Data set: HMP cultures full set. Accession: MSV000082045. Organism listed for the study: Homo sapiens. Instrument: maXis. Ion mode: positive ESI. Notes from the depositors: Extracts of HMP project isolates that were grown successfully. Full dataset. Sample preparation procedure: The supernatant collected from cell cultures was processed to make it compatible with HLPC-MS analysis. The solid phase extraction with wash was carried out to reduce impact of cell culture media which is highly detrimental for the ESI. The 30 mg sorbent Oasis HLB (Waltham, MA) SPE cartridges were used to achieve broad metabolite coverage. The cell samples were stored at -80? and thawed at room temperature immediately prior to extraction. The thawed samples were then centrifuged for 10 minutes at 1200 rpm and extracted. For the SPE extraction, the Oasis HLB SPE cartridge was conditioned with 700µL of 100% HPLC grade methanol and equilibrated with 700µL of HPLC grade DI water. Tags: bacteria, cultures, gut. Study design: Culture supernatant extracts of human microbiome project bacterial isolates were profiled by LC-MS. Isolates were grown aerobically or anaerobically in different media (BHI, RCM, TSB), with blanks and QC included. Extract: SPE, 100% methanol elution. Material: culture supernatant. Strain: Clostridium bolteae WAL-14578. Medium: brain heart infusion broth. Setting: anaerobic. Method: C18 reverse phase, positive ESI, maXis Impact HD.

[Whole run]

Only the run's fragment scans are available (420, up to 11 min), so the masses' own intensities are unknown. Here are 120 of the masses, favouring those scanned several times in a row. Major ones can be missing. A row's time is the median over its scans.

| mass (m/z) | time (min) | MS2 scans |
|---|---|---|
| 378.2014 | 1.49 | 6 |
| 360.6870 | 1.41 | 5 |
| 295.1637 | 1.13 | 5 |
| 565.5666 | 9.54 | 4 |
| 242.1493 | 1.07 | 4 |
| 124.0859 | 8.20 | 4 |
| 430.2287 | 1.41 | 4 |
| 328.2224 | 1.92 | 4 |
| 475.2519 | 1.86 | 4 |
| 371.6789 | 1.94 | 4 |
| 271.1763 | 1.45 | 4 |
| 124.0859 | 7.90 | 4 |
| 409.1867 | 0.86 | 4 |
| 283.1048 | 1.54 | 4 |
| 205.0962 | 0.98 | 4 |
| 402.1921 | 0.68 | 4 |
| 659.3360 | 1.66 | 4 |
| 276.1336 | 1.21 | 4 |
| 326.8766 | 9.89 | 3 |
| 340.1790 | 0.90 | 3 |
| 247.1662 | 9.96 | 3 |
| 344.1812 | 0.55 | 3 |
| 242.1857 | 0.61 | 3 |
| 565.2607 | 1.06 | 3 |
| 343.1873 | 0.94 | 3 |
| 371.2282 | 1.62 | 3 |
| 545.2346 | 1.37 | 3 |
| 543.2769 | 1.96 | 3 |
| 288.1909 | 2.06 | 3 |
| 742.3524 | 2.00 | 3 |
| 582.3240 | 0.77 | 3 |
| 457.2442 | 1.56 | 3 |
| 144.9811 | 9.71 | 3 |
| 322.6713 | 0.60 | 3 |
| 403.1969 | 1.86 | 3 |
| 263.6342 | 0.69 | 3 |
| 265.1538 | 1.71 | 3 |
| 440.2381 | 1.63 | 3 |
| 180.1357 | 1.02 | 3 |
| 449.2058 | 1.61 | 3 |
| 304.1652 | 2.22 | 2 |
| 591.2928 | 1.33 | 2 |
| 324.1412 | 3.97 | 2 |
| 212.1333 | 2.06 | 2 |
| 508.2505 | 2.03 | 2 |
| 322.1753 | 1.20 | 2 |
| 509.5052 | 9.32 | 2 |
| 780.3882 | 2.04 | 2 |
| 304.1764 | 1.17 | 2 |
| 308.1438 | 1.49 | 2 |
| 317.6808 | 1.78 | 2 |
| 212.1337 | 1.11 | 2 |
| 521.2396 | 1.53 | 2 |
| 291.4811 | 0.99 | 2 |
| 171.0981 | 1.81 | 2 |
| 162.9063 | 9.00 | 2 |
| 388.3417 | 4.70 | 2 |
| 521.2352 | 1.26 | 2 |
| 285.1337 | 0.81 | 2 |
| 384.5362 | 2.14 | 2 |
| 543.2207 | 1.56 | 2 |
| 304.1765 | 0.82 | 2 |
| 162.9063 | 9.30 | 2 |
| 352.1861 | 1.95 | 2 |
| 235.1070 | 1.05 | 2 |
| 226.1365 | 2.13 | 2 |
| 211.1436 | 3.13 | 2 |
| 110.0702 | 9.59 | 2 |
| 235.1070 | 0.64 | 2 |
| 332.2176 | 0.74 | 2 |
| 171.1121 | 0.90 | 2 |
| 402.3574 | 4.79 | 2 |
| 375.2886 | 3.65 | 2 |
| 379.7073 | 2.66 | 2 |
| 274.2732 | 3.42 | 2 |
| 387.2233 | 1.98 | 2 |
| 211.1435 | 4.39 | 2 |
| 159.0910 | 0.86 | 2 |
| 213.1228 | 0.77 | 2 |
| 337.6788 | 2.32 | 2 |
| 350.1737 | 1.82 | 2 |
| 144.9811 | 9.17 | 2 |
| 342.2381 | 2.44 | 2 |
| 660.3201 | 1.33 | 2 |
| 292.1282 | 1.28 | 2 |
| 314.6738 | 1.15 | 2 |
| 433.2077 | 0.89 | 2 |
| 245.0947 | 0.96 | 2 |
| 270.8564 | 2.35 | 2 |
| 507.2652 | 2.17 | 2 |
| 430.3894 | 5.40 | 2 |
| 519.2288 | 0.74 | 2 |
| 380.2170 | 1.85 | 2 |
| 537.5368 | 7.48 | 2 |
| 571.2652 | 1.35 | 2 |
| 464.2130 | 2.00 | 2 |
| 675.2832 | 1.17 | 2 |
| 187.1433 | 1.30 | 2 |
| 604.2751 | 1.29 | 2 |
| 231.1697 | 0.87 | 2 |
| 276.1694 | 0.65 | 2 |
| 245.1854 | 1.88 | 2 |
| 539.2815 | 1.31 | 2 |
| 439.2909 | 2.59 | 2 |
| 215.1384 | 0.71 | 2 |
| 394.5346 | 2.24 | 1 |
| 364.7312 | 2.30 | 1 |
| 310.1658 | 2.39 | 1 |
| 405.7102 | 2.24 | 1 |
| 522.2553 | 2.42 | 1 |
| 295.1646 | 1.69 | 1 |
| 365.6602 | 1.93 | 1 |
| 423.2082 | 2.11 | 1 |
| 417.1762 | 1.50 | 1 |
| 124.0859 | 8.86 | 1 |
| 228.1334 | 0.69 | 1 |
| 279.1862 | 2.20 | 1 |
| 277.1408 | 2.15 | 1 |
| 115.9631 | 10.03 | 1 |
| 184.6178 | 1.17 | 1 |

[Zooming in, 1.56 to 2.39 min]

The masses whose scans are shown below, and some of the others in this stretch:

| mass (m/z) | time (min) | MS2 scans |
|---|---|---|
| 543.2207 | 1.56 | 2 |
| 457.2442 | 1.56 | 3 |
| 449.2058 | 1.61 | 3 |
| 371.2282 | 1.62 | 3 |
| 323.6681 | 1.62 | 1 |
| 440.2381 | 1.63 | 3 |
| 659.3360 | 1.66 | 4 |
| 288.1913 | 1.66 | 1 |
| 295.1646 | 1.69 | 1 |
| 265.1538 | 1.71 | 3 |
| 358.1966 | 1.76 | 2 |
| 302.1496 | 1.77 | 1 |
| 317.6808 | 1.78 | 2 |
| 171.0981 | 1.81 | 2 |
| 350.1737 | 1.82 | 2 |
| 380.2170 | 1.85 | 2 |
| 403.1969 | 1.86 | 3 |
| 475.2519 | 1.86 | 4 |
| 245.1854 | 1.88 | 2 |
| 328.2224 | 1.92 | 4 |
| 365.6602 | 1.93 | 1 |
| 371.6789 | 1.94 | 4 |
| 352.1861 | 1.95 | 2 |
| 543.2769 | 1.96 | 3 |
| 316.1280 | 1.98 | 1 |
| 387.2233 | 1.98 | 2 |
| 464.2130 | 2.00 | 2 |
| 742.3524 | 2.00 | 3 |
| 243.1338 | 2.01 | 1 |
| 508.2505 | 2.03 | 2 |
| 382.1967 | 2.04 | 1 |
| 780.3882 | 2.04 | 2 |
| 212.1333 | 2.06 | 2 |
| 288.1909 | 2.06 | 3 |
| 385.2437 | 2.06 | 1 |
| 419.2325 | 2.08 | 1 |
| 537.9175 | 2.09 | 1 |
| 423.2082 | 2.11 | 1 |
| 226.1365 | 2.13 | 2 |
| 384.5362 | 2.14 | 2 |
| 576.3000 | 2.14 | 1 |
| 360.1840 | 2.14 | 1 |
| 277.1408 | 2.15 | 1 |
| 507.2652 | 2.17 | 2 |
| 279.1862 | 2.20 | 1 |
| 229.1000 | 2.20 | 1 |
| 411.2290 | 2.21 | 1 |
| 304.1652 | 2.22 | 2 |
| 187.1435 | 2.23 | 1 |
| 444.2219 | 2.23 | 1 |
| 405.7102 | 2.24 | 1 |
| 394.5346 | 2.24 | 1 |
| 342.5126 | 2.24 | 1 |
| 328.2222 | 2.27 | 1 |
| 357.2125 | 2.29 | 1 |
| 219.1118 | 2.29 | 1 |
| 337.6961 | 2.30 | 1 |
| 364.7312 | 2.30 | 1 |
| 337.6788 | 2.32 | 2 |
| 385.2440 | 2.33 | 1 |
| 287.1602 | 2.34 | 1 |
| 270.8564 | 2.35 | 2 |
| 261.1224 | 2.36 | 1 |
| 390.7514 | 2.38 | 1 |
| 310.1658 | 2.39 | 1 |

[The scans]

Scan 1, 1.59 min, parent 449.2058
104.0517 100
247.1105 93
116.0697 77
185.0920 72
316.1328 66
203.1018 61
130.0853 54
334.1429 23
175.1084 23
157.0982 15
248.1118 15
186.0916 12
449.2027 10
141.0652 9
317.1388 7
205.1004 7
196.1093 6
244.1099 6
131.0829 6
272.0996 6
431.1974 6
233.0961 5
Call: Tentatively CSCCC(NC(=O)C(NC(=O)C(N)C(C)O)C(C)O)C(=O)N1CCCC1C(=O)O or a related isomer (C18H32N4O7S, [M+H]+).
Assigned peaks:
449.2027: C18H33N4O7S+ precursor
431.1974: C18H31N4O6S+ loss of H2O
334.1429: C13H24N3O5S+
316.1328: C13H22N3O4S+
247.1105: C10H19N2O3S+
203.1018: C8H15N2O4+
186.0916: C12H12NO+
185.0920: C8H13N2O3+
175.1084: C7H15N2O3+
141.0652: C6H9N2O2+
130.0853: C6H12NO2+
116.0697: C5H10NO2+
104.0517: C4H10NS+

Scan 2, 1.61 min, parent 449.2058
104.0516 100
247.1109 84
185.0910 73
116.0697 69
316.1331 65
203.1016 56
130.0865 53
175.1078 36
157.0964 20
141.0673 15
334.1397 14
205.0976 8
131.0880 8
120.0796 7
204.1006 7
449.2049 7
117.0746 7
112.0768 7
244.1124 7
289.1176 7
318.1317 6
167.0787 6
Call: [M+H]+ of C18H32N4O7S; probably CSCCC(NC(=O)C(NC(=O)C(N)C(C)O)C(C)O)C(=O)N1CCCC1C(=O)O or a near isomer.
Assigned peaks:
449.2049: C18H33N4O7S+ precursor
247.1109: C10H19N2O3S+
205.0976: C11H13N2O2+
204.1006: C12H14NO2+
203.1016: C8H15N2O4+
185.0910: C8H13N2O3+
175.1078: C7H15N2O3+
157.0964: C7H13N2O2+
130.0865: C6H12NO2+
116.0697: C5H10NO2+
104.0516: C4H10NS+

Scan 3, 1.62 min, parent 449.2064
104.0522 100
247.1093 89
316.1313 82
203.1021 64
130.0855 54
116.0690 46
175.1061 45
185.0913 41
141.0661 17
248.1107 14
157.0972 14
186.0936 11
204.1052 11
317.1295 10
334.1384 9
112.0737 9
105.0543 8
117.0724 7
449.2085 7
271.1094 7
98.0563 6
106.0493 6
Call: [M+H]+ of C18H32N4O7S; probably CSCCC(NC(=O)C(NC(=O)C(N)C(C)O)C(C)O)C(=O)N1CCCC1C(=O)O or a near isomer.
Assigned peaks:
449.2085: C18H33N4O7S+ precursor
334.1384: C16H20N3O5+
317.1295: C17H21N2O2S+
316.1313: C13H22N3O4S+
271.1094: C12H19N2O3S+
247.1093: C10H19N2O3S+
203.1021: C8H15N2O4+
185.0913: C8H13N2O3+
175.1061: C7H15N2O3+
157.0972: C7H13N2O2+
141.0661: C6H9N2O2+
130.0855: C6H12NO2+
106.0493: C3H8NO3+
104.0522: C4H10NS+

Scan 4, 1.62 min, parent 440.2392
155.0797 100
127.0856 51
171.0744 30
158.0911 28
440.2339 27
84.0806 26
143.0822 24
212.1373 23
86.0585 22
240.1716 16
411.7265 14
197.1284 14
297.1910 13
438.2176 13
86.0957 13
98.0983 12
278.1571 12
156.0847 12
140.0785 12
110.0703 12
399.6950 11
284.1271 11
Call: Fragments with one fitting formula: 86.0957 C5H12N+, 84.0806 C5H10N+. No formula scored well. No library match.

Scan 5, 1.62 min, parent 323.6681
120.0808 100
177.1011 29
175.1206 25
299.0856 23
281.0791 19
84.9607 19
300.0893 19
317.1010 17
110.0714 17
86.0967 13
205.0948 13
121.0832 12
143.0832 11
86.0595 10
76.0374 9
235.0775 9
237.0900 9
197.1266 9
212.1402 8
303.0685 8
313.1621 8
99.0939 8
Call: Fragments with one fitting formula: 86.0967 C5H12N+, 86.0595 C4H8NO+. No formula scored well. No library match.

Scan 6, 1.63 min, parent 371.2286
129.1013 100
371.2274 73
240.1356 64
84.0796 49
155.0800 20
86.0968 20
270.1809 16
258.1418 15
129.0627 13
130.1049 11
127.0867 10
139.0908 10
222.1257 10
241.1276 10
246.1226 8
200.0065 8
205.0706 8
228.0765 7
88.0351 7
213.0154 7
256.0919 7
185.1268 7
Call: Tentative composition C17H31N4O5+.
Assigned peaks:
371.2274: C17H31N4O5+ precursor
270.1809: C13H24N3O3+
256.0919: C10H14N3O5+
241.1276: C10H17N4O3+
222.1257: C16H16N+
185.1268: C9H17N2O2+
155.0800: C7H11N2O2+
127.0867: C6H11N2O+
86.0968: C5H12N+
84.0796: C5H10N+

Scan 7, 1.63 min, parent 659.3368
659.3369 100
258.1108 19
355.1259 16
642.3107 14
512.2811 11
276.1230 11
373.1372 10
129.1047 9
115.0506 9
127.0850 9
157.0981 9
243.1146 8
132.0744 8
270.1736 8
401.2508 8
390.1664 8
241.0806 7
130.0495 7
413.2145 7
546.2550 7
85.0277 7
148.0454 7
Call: Losses from the precursor: NH3 to 642.3107. Fragments with one fitting formula: 130.0495 C5H8NO3+, 85.0277 C4H5O2+. Formula candidates: C31H51N2O13+ 0.40. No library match.

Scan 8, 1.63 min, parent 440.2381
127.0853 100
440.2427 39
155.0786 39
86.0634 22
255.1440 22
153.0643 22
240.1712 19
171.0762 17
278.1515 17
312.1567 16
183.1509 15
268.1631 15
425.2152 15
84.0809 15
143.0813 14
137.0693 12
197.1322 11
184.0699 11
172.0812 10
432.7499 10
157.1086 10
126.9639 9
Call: Fragments with one fitting formula: 84.0809 C5H10N+. No formula scored well. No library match.

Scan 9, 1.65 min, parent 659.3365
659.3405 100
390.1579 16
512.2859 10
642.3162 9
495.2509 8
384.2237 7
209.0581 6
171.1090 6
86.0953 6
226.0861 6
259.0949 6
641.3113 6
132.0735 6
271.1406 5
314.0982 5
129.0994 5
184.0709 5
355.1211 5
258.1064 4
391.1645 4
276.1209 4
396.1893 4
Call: Fragments with one fitting formula: 86.0953 C5H12N+. No formula scored well. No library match.

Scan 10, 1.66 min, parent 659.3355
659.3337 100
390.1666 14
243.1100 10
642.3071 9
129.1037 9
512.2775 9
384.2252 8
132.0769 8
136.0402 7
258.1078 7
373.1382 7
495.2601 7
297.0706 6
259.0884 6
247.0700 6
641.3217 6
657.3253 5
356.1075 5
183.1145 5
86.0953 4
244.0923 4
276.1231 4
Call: C27H47N8O11+; most likely C27H46N8O11 as [M+H]+. No structure assigned. A better scan would help confirm this.
Assigned peaks:
659.3337: C27H47N8O11+ precursor
642.3071: C27H44N7O11+ loss of NH3
641.3217: C27H45N8O10+ loss of H2O
373.1382: C16H23NO9+•
132.0769: C4H10N3O2+
86.0953: C5H12N+

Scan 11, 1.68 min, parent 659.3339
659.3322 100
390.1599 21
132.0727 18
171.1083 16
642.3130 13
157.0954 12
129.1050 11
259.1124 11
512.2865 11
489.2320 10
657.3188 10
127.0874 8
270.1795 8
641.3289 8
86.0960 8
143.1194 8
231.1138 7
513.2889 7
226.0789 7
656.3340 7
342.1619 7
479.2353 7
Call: C27H47N8O11+; most likely C27H46N8O11 as [M+H]+. No structure assigned. A better scan would help confirm this.
Assigned peaks:
659.3322: C27H47N8O11+ precursor
390.1599: C14H24N5O8+
342.1619: C10H24N5O8+
270.1795: C13H24N3O3+
127.0874: C6H11N2O+
86.0960: C5H12N+

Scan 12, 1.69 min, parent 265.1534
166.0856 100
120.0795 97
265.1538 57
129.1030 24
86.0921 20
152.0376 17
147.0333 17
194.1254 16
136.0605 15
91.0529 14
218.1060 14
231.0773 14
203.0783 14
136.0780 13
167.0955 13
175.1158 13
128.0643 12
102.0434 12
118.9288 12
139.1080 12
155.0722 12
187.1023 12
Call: Tentative composition C14H21N2O3+.
Assigned peaks:
265.1538: C14H21N2O3+ precursor
218.1060: C12H14N2O2+•
166.0856: C9H12NO2+ loss of C5H9NO
155.0722: C11H9N+•
91.0529: C7H7+

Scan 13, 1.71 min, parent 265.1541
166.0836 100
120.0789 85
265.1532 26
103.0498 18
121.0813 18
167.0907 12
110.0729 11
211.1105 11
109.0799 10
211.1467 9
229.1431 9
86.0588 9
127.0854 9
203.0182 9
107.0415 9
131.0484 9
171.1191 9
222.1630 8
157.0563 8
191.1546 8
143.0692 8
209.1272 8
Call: C14H21N2O3+; most likely C14H20N2O3 as [M+H]+. No structure assigned. Some main peaks are unassigned, so the spectrum may be mixed.

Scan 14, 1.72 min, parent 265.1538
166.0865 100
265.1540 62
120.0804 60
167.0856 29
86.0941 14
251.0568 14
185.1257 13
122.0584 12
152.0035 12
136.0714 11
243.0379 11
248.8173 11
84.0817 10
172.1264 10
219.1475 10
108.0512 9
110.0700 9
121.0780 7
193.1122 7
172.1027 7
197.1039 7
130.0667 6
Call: C14H21N2O3+; most likely C14H20N2O3 as [M+H]+. No structure assigned. A better scan would help confirm this.
Assigned peaks:
265.1540: C14H21N2O3+ precursor
219.1475: C13H19N2O+ loss of CH2O2
167.0856: C13H11+
166.0865: C9H12NO2+ loss of C5H9NO
122.0584: C7H8NO+
84.0817: C5H10N+
Structure candidates for C14H20N2O3 [M+H]+, most likely first:
2-(5-aminopentanoylamino)-3-phenylpropanoic acid, NCCCCC(=O)NC(Cc1ccccc1)C(=O)O: 0.18
Valylphenylalanine, CC(C)C(N)C(=O)NC(Cc1ccccc1)C(=O)O: 0.04
not listed: 0.78

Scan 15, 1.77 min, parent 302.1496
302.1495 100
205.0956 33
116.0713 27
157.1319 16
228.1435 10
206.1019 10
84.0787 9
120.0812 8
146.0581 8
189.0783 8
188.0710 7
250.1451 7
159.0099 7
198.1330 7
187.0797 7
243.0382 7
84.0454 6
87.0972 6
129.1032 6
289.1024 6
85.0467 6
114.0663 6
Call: Tentative composition C16H20N3O3+. A better scan would help confirm this.

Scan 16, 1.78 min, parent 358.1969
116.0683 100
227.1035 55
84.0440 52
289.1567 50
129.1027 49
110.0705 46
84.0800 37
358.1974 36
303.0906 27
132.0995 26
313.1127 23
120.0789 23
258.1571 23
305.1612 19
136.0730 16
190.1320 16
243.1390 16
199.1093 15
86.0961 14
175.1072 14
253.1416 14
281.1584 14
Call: Tentative composition C16H28N3O6+. A better scan would help confirm this.
Assigned peaks:
358.1974: C16H28N3O6+ precursor
253.1416: C14H21O4+
227.1035: C10H15N2O4+
190.1320: C11H16N3+
175.1072: C7H15N2O3+
110.0705: C5H8N3+
86.0961: C5H12N+
84.0800: C5H10N+
84.0440: C4H6NO+
Structure candidates for C16H27N3O6 [M+H]+, most likely first:
Ile-Glu-Pro, CCC(C)C(N)C(=O)NC(CCC(=O)O)C(=O)N1CCCC1C(=O)O: 0.06
Leu-Glu-Pro, CC(C)CC(N)C(=O)NC(CCC(=O)O)C(=O)N1CCCC1C(=O)O: 0.06
Glu-Ile-Pro, CCC(C)C(NC(=O)C(N)CCC(=O)O)C(=O)N1CCCC1C(=O)O: 0.05
Glu-Leu-Pro, CC(C)CC(NC(=O)C(N)CCC(=O)O)C(=O)N1CCCC1C(=O)O: 0.04
CCC(C)C(NC(=O)CCC(N)C(=O)N1CCCC1C(=O)O)C(=O)O (in silico): 0.03
not listed: 0.76

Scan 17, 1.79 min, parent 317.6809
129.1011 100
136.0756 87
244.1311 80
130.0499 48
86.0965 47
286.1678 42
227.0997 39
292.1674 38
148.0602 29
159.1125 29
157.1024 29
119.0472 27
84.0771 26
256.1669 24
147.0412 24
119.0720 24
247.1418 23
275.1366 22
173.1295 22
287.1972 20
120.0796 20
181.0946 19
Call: Fragments with one fitting formula: 86.0965 C5H12N+. No formula scored well. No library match.

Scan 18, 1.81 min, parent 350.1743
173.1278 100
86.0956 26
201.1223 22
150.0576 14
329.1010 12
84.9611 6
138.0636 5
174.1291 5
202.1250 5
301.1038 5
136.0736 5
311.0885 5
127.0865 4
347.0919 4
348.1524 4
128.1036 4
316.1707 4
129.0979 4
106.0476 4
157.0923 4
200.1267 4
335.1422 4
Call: C14H28N3O5S+; most likely C14H27N3O5S as [M+H]+. No structure assigned.
Assigned peaks:
201.1223: C9H17N2O3+
173.1278: C8H17N2O2+
150.0576: C5H12NO2S+
127.0865: C6H11N2O+
86.0956: C5H12N+
Structure candidates for C14H27N3O5S [M+H]+, most likely first:
Leu-Ser-Met, CSCCC(NC(=O)C(CO)NC(=O)C(N)CC(C)C)C(=O)O: 0.15
Ser-Ile-Met, CCC(C)C(NC(=O)C(N)CO)C(=O)NC(CCSC)C(=O)O: 0.08
Ser-Leu-Met, CSCCC(NC(=O)C(CC(C)C)NC(=O)C(N)CO)C(=O)O: 0.07
Ile-Ser-Met, CCC(C)C(N)C(=O)NC(CO)C(=O)NC(CCSC)C(=O)O: 0.06
Thr-Val-Met, CSCCC(NC(=O)C(NC(=O)C(N)C(C)O)C(C)C)C(=O)O: 0.03
not listed: 0.61

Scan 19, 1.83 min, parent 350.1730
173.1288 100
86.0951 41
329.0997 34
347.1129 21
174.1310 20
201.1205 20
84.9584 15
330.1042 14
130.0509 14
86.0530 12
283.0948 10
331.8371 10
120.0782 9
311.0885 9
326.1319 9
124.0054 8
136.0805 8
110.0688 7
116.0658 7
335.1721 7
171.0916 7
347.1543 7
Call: Tentative composition C17H24N3O5+. A better scan would help confirm this.

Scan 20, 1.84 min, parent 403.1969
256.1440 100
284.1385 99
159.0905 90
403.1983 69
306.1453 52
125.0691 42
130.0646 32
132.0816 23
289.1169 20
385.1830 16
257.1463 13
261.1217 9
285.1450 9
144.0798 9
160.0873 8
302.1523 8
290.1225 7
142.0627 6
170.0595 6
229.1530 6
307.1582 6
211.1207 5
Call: Tentatively CC(O)C(NC(=O)C(Cc1c[nH]c2ccccc12)NC(=O)C1CCCN1)C(=O)O or a related isomer (C20H26N4O5, [M+H]+). Likely class: Carboxylic acids and derivatives.
Assigned peaks:
403.1983: C20H27N4O5+ precursor
385.1830: C20H25N4O4+ loss of H2O
289.1169: C15H17N2O4+
285.1450: C13H21N2O5+
284.1385: C16H18N3O2+
261.1217: C14H17N2O3+
256.1440: C15H18N3O+
229.1530: C11H21N2O3+
211.1207: C14H15N2+
170.0595: C11H8NO+
160.0873: C9H10N3+
159.0905: C10H11N2+
144.0798: C10H10N+
132.0816: C9H10N+
130.0646: C9H8N+

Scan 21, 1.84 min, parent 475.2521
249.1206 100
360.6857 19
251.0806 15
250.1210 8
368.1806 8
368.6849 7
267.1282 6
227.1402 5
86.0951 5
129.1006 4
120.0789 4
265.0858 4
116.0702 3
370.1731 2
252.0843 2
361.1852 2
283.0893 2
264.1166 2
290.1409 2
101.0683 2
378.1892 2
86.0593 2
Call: The ion is C22H36N4NaO6+. A better scan would help confirm this.
Assigned peaks:
267.1282: C8H19N4O6+
227.1402: C14H20NaO+
86.0951: C5H12N+

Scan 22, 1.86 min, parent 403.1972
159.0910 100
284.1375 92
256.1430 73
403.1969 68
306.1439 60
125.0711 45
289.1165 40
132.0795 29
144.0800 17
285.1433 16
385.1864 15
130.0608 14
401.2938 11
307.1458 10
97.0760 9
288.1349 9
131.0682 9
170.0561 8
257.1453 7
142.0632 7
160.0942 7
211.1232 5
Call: Tentatively CC(O)C(NC(=O)C(Cc1c[nH]c2ccccc12)NC(=O)C1CCCN1)C(=O)O or a related isomer (C20H26N4O5, [M+H]+). Likely class: Carboxylic acids and derivatives.
Assigned peaks:
403.1969: C20H27N4O5+ precursor
385.1864: C20H25N4O4+ loss of H2O
306.1439: C15H20N3O4+ loss of C5H7NO
289.1165: C15H17N2O4+
284.1375: C16H18N3O2+
256.1430: C15H18N3O+
211.1232: C14H15N2+
170.0561: C6H8N3O3+
159.0910: C10H11N2+
144.0800: C10H10N+
132.0795: C9H10N+
130.0608: C4H8N3O2+
125.0711: C6H9N2O+
97.0760: C5H9N2+

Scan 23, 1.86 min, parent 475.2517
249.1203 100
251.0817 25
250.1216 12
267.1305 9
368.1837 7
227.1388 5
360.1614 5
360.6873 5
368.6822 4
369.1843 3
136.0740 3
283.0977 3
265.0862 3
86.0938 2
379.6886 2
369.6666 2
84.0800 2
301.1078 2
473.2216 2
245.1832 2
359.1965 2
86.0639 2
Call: The ion is C22H36N4NaO6+. A better scan would help confirm this.
Assigned peaks:
368.1837: C20H27NNaO4+

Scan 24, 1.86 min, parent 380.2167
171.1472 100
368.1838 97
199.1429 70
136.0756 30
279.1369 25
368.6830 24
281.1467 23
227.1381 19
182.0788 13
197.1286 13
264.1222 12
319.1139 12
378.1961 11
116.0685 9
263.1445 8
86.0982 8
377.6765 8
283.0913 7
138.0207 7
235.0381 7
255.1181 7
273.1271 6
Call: Tentative composition C19H30N3O5+. A better scan would help confirm this. Some main peaks are unassigned, so the spectrum may be mixed.

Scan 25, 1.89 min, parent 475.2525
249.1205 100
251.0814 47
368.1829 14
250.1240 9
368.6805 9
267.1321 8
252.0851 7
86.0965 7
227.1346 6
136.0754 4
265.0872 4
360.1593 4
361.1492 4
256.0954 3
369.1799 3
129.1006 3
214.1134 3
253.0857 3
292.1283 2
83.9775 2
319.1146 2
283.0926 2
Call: The ion is C22H36N4NaO6+. A better scan would help confirm this.
Assigned peaks:
136.0754: C8H10NO+
86.0965: C5H12N+

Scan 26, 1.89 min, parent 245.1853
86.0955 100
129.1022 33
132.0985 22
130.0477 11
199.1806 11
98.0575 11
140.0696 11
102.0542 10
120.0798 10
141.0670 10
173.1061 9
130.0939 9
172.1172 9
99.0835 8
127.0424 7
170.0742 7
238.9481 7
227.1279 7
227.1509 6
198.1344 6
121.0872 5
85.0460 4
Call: C12H25N2O3+; most likely C12H24N2O3 as [M+H]+. No structure assigned.
Assigned peaks:
199.1806: C11H23N2O+ loss of CH2O2
102.0542: C4H8NO2+
86.0955: C5H12N+
Structure candidates for C12H24N2O3 [M+H]+, most likely first:
Leucylleucine, CC(C)CC(N)C(=O)NC(CC(C)C)C(=O)O: 0.13
H-Leu-Ile-OH, CCC(C)C(NC(=O)C(N)CC(C)C)C(=O)O: 0.05
not listed: 0.82

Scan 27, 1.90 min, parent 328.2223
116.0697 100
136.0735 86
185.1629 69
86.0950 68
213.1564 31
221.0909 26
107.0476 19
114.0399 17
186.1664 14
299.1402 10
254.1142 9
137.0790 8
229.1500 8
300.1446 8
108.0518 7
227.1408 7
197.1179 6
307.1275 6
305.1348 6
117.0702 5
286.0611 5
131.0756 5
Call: C16H30N3O4+; most likely C16H29N3O4 as [M+H]+. No structure assigned. Likely class: Carboxylic acids and derivatives.
Assigned peaks:
197.1179: C11H17O3+
185.1629: C10H21N2O+
116.0697: C5H10NO2+
107.0476: C5H5N3+•
86.0950: C5H12N+
Structure candidates for C16H29N3O4 [M+H]+, most likely first:
Val-Leu-Pro, CC(C)CC(NC(=O)C(N)C(C)C)C(=O)N1CCCC1C(=O)O: 0.17
Val-Ile-Pro, CCC(C)C(NC(=O)C(N)C(C)C)C(=O)N1CCCC1C(=O)O: 0.11
Ile-Val-Pro, CCC(C)C(N)C(=O)NC(C(=O)N1CCCC1C(=O)O)C(C)C: 0.09
Leu-Val-Pro, CC(C)CC(N)C(=O)NC(C(=O)N1CCCC1C(=O)O)C(C)C: 0.07
not listed: 0.56

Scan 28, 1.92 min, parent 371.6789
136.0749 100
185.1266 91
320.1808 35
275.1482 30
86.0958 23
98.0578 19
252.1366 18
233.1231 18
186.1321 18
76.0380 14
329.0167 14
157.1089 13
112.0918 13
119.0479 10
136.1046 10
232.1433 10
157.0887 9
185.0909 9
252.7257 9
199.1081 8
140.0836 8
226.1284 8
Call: Fragments with one fitting formula: 86.0958 C5H12N+, 76.0380 C2H6NO2+. No formula scored well. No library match.

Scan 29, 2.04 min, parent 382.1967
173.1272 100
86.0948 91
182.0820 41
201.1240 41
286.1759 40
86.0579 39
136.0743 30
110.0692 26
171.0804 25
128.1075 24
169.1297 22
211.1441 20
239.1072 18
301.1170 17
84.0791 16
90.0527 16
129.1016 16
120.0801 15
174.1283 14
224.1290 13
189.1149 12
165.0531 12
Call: Tentative composition C18H28N3O6+.
Assigned peaks:
301.1170: C16H17N2O4+
286.1759: C13H24N3O4+ loss of C5H4O2
239.1072: C16H15O2+
224.1290: C12H18NO3+
211.1441: C11H19N2O2+
201.1240: C9H17N2O3+
189.1149: C12H15NO+•
182.0820: C9H12NO3+
173.1272: C8H17N2O2+
171.0804: C12H11O+
136.0743: C8H10NO+
128.1075: C7H14NO+
Structure candidates for C18H27N3O6 [M+H]+, most likely first:
Ser-Ile-Tyr, CCC(C)C(NC(=O)C(N)CO)C(=O)NC(Cc1ccc(O)cc1)C(=O)O: 0.10
Leu-Ser-Tyr, CC(C)CC(N)C(=O)NC(CO)C(=O)NC(Cc1ccc(O)cc1)C(=O)O: 0.08
Ser-Leu-Tyr, CC(C)CC(NC(=O)C(N)CO)C(=O)NC(Cc1ccc(O)cc1)C(=O)O: 0.05
not listed: 0.77

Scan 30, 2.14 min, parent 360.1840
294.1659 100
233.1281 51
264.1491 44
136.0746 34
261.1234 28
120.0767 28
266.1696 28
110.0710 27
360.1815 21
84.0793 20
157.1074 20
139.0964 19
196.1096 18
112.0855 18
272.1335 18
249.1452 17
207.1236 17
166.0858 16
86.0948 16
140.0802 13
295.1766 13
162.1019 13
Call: Fragments with one fitting formula: 84.0793 C5H10N+. No formula scored well. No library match.

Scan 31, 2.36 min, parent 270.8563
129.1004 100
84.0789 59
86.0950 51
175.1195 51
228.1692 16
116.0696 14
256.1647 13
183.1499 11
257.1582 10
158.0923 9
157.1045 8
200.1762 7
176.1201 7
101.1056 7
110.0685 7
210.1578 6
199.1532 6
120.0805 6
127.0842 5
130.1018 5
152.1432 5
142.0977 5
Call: No formula scored well. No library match.

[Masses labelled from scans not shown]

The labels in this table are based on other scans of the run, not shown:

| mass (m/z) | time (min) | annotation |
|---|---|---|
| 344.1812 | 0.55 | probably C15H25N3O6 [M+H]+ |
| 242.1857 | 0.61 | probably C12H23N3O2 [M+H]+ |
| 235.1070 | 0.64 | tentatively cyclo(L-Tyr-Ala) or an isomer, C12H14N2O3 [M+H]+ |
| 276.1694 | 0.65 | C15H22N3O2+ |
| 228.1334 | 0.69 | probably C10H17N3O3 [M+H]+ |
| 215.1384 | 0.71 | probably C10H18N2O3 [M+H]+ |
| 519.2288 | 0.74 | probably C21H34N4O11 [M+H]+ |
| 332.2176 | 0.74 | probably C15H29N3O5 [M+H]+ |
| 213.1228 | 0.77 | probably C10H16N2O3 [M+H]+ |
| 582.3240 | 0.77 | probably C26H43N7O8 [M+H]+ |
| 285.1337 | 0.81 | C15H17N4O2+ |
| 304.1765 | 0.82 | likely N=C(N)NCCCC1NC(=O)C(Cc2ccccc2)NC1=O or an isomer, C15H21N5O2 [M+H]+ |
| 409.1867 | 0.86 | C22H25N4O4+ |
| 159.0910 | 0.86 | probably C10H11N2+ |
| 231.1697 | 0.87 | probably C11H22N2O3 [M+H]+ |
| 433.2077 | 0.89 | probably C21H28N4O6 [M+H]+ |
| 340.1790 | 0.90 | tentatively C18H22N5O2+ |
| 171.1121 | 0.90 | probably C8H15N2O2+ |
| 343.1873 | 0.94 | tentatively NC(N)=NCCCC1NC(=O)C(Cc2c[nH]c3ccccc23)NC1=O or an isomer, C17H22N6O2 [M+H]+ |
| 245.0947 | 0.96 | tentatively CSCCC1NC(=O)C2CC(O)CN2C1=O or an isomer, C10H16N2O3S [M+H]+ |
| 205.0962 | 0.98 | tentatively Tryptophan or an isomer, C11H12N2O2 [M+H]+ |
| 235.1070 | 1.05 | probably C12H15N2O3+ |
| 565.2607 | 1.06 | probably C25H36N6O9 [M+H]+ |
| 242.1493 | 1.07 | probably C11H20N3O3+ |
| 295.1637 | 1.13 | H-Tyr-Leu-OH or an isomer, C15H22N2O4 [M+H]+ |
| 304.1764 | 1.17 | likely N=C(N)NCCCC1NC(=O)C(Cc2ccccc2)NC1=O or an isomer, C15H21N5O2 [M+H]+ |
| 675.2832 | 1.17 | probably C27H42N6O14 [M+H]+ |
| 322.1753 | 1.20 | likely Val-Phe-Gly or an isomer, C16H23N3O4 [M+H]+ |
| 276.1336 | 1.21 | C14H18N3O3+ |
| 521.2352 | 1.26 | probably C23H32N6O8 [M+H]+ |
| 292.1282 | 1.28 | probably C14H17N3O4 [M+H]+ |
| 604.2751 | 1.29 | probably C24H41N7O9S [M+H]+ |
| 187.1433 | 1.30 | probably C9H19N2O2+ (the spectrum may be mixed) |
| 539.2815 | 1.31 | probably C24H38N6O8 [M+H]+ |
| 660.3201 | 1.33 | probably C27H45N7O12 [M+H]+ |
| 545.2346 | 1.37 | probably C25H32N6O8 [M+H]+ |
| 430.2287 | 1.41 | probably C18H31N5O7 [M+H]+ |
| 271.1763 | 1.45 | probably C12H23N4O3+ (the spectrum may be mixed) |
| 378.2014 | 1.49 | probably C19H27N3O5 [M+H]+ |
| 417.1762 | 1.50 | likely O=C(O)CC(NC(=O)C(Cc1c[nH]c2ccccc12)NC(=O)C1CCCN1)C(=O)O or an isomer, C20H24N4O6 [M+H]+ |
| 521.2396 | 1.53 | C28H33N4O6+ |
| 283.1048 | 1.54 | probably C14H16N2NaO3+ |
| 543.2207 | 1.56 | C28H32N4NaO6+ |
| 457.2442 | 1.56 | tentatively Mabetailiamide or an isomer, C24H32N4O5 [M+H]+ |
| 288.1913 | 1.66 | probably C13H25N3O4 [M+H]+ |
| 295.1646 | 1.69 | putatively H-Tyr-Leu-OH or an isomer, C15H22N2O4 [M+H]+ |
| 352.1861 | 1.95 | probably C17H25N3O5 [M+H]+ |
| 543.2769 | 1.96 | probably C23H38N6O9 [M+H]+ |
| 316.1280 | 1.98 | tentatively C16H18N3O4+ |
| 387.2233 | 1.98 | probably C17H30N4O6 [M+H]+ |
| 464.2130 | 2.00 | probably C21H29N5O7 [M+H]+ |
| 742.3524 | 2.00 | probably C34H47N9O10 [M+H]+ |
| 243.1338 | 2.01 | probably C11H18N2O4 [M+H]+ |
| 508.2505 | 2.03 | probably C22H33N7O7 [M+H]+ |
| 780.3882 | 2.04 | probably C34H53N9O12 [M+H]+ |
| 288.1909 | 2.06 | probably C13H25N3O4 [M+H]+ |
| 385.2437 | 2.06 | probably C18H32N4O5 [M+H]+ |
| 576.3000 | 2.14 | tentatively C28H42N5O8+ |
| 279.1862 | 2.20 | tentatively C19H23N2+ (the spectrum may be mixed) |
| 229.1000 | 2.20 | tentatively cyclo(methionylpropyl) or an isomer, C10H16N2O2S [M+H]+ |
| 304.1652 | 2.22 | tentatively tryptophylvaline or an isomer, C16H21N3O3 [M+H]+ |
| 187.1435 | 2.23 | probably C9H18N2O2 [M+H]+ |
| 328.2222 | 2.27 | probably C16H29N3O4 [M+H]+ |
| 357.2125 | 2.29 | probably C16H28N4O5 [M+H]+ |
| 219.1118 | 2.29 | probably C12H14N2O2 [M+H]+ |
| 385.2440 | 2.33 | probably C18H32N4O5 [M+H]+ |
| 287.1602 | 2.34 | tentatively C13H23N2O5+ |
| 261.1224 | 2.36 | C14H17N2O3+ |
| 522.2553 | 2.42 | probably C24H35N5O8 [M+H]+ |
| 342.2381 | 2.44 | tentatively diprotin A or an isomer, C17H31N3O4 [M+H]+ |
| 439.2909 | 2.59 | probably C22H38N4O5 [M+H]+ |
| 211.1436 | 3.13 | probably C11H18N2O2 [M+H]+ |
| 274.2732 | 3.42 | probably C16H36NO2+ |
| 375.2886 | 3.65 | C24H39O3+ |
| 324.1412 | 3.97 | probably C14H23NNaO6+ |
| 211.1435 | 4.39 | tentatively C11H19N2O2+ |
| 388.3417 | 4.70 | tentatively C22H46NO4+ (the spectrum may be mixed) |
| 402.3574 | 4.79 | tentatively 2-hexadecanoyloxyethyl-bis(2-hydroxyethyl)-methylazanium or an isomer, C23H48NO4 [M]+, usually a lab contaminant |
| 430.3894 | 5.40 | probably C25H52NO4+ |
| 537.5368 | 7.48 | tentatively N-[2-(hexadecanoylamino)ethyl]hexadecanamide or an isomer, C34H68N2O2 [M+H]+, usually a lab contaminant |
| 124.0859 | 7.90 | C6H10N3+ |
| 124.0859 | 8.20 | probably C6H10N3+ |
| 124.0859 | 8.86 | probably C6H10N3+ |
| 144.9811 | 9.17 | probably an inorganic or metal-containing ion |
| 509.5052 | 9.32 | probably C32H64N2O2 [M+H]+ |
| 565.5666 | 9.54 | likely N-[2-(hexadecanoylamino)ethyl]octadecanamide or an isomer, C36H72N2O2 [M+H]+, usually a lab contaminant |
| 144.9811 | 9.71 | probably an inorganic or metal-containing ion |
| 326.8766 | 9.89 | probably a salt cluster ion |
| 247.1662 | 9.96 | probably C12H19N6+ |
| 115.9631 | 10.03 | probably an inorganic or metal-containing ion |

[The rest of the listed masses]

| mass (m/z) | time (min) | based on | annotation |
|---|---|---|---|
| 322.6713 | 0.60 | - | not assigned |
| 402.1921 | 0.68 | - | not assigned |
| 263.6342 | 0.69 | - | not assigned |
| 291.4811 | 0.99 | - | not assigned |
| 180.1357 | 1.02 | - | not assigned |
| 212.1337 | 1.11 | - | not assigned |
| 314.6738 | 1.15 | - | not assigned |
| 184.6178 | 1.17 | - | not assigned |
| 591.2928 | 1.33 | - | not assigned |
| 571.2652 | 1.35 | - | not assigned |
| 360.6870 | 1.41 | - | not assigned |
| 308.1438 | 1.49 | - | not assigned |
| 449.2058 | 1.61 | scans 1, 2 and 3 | likely CSCCC(NC(=O)C(NC(=O)C(N)C(C)O)C(C)O)C(=O)N1CCCC1C(=O)O or an isomer, C18H32N4O7S [M+H]+ |
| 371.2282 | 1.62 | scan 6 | tentatively C17H31N4O5+ |
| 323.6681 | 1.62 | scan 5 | not assigned |
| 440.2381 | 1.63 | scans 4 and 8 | not assigned |
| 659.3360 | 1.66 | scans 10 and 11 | probably C27H46N8O11 [M+H]+ |
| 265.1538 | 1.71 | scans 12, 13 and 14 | probably C14H20N2O3 [M+H]+ (the spectrum may be mixed) |
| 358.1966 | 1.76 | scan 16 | tentatively C16H28N3O6+ |
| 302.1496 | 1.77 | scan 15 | tentatively C16H20N3O3+ |
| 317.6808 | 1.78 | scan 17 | not assigned |
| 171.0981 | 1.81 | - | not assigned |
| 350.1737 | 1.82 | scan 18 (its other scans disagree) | probably C14H27N3O5S [M+H]+ |
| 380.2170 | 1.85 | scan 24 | tentatively C19H30N3O5+ (the spectrum may be mixed) |
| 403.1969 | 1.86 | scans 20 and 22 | tentatively CC(O)C(NC(=O)C(Cc1c[nH]c2ccccc12)NC(=O)C1CCCN1)C(=O)O or an isomer, C20H26N4O5 [M+H]+ |
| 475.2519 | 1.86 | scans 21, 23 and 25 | probably C22H36N4NaO6+ |
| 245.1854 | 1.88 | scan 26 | probably C12H24N2O3 [M+H]+ |
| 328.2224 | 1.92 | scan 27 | probably C16H29N3O4 [M+H]+ |
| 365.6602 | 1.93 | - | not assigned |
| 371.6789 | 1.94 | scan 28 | not assigned |
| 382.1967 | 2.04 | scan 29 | tentatively C18H28N3O6+ |
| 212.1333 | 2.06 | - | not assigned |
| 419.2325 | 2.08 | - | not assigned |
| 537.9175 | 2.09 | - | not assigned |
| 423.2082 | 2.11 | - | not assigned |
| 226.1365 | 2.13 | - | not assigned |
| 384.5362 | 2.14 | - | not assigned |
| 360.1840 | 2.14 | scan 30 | not assigned |
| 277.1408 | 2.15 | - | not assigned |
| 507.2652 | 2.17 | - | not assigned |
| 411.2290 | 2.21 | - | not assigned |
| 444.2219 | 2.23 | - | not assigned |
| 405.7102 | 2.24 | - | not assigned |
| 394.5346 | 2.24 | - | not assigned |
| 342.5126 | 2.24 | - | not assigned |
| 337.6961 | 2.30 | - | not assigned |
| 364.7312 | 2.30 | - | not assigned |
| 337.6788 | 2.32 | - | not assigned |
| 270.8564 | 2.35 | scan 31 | not assigned |
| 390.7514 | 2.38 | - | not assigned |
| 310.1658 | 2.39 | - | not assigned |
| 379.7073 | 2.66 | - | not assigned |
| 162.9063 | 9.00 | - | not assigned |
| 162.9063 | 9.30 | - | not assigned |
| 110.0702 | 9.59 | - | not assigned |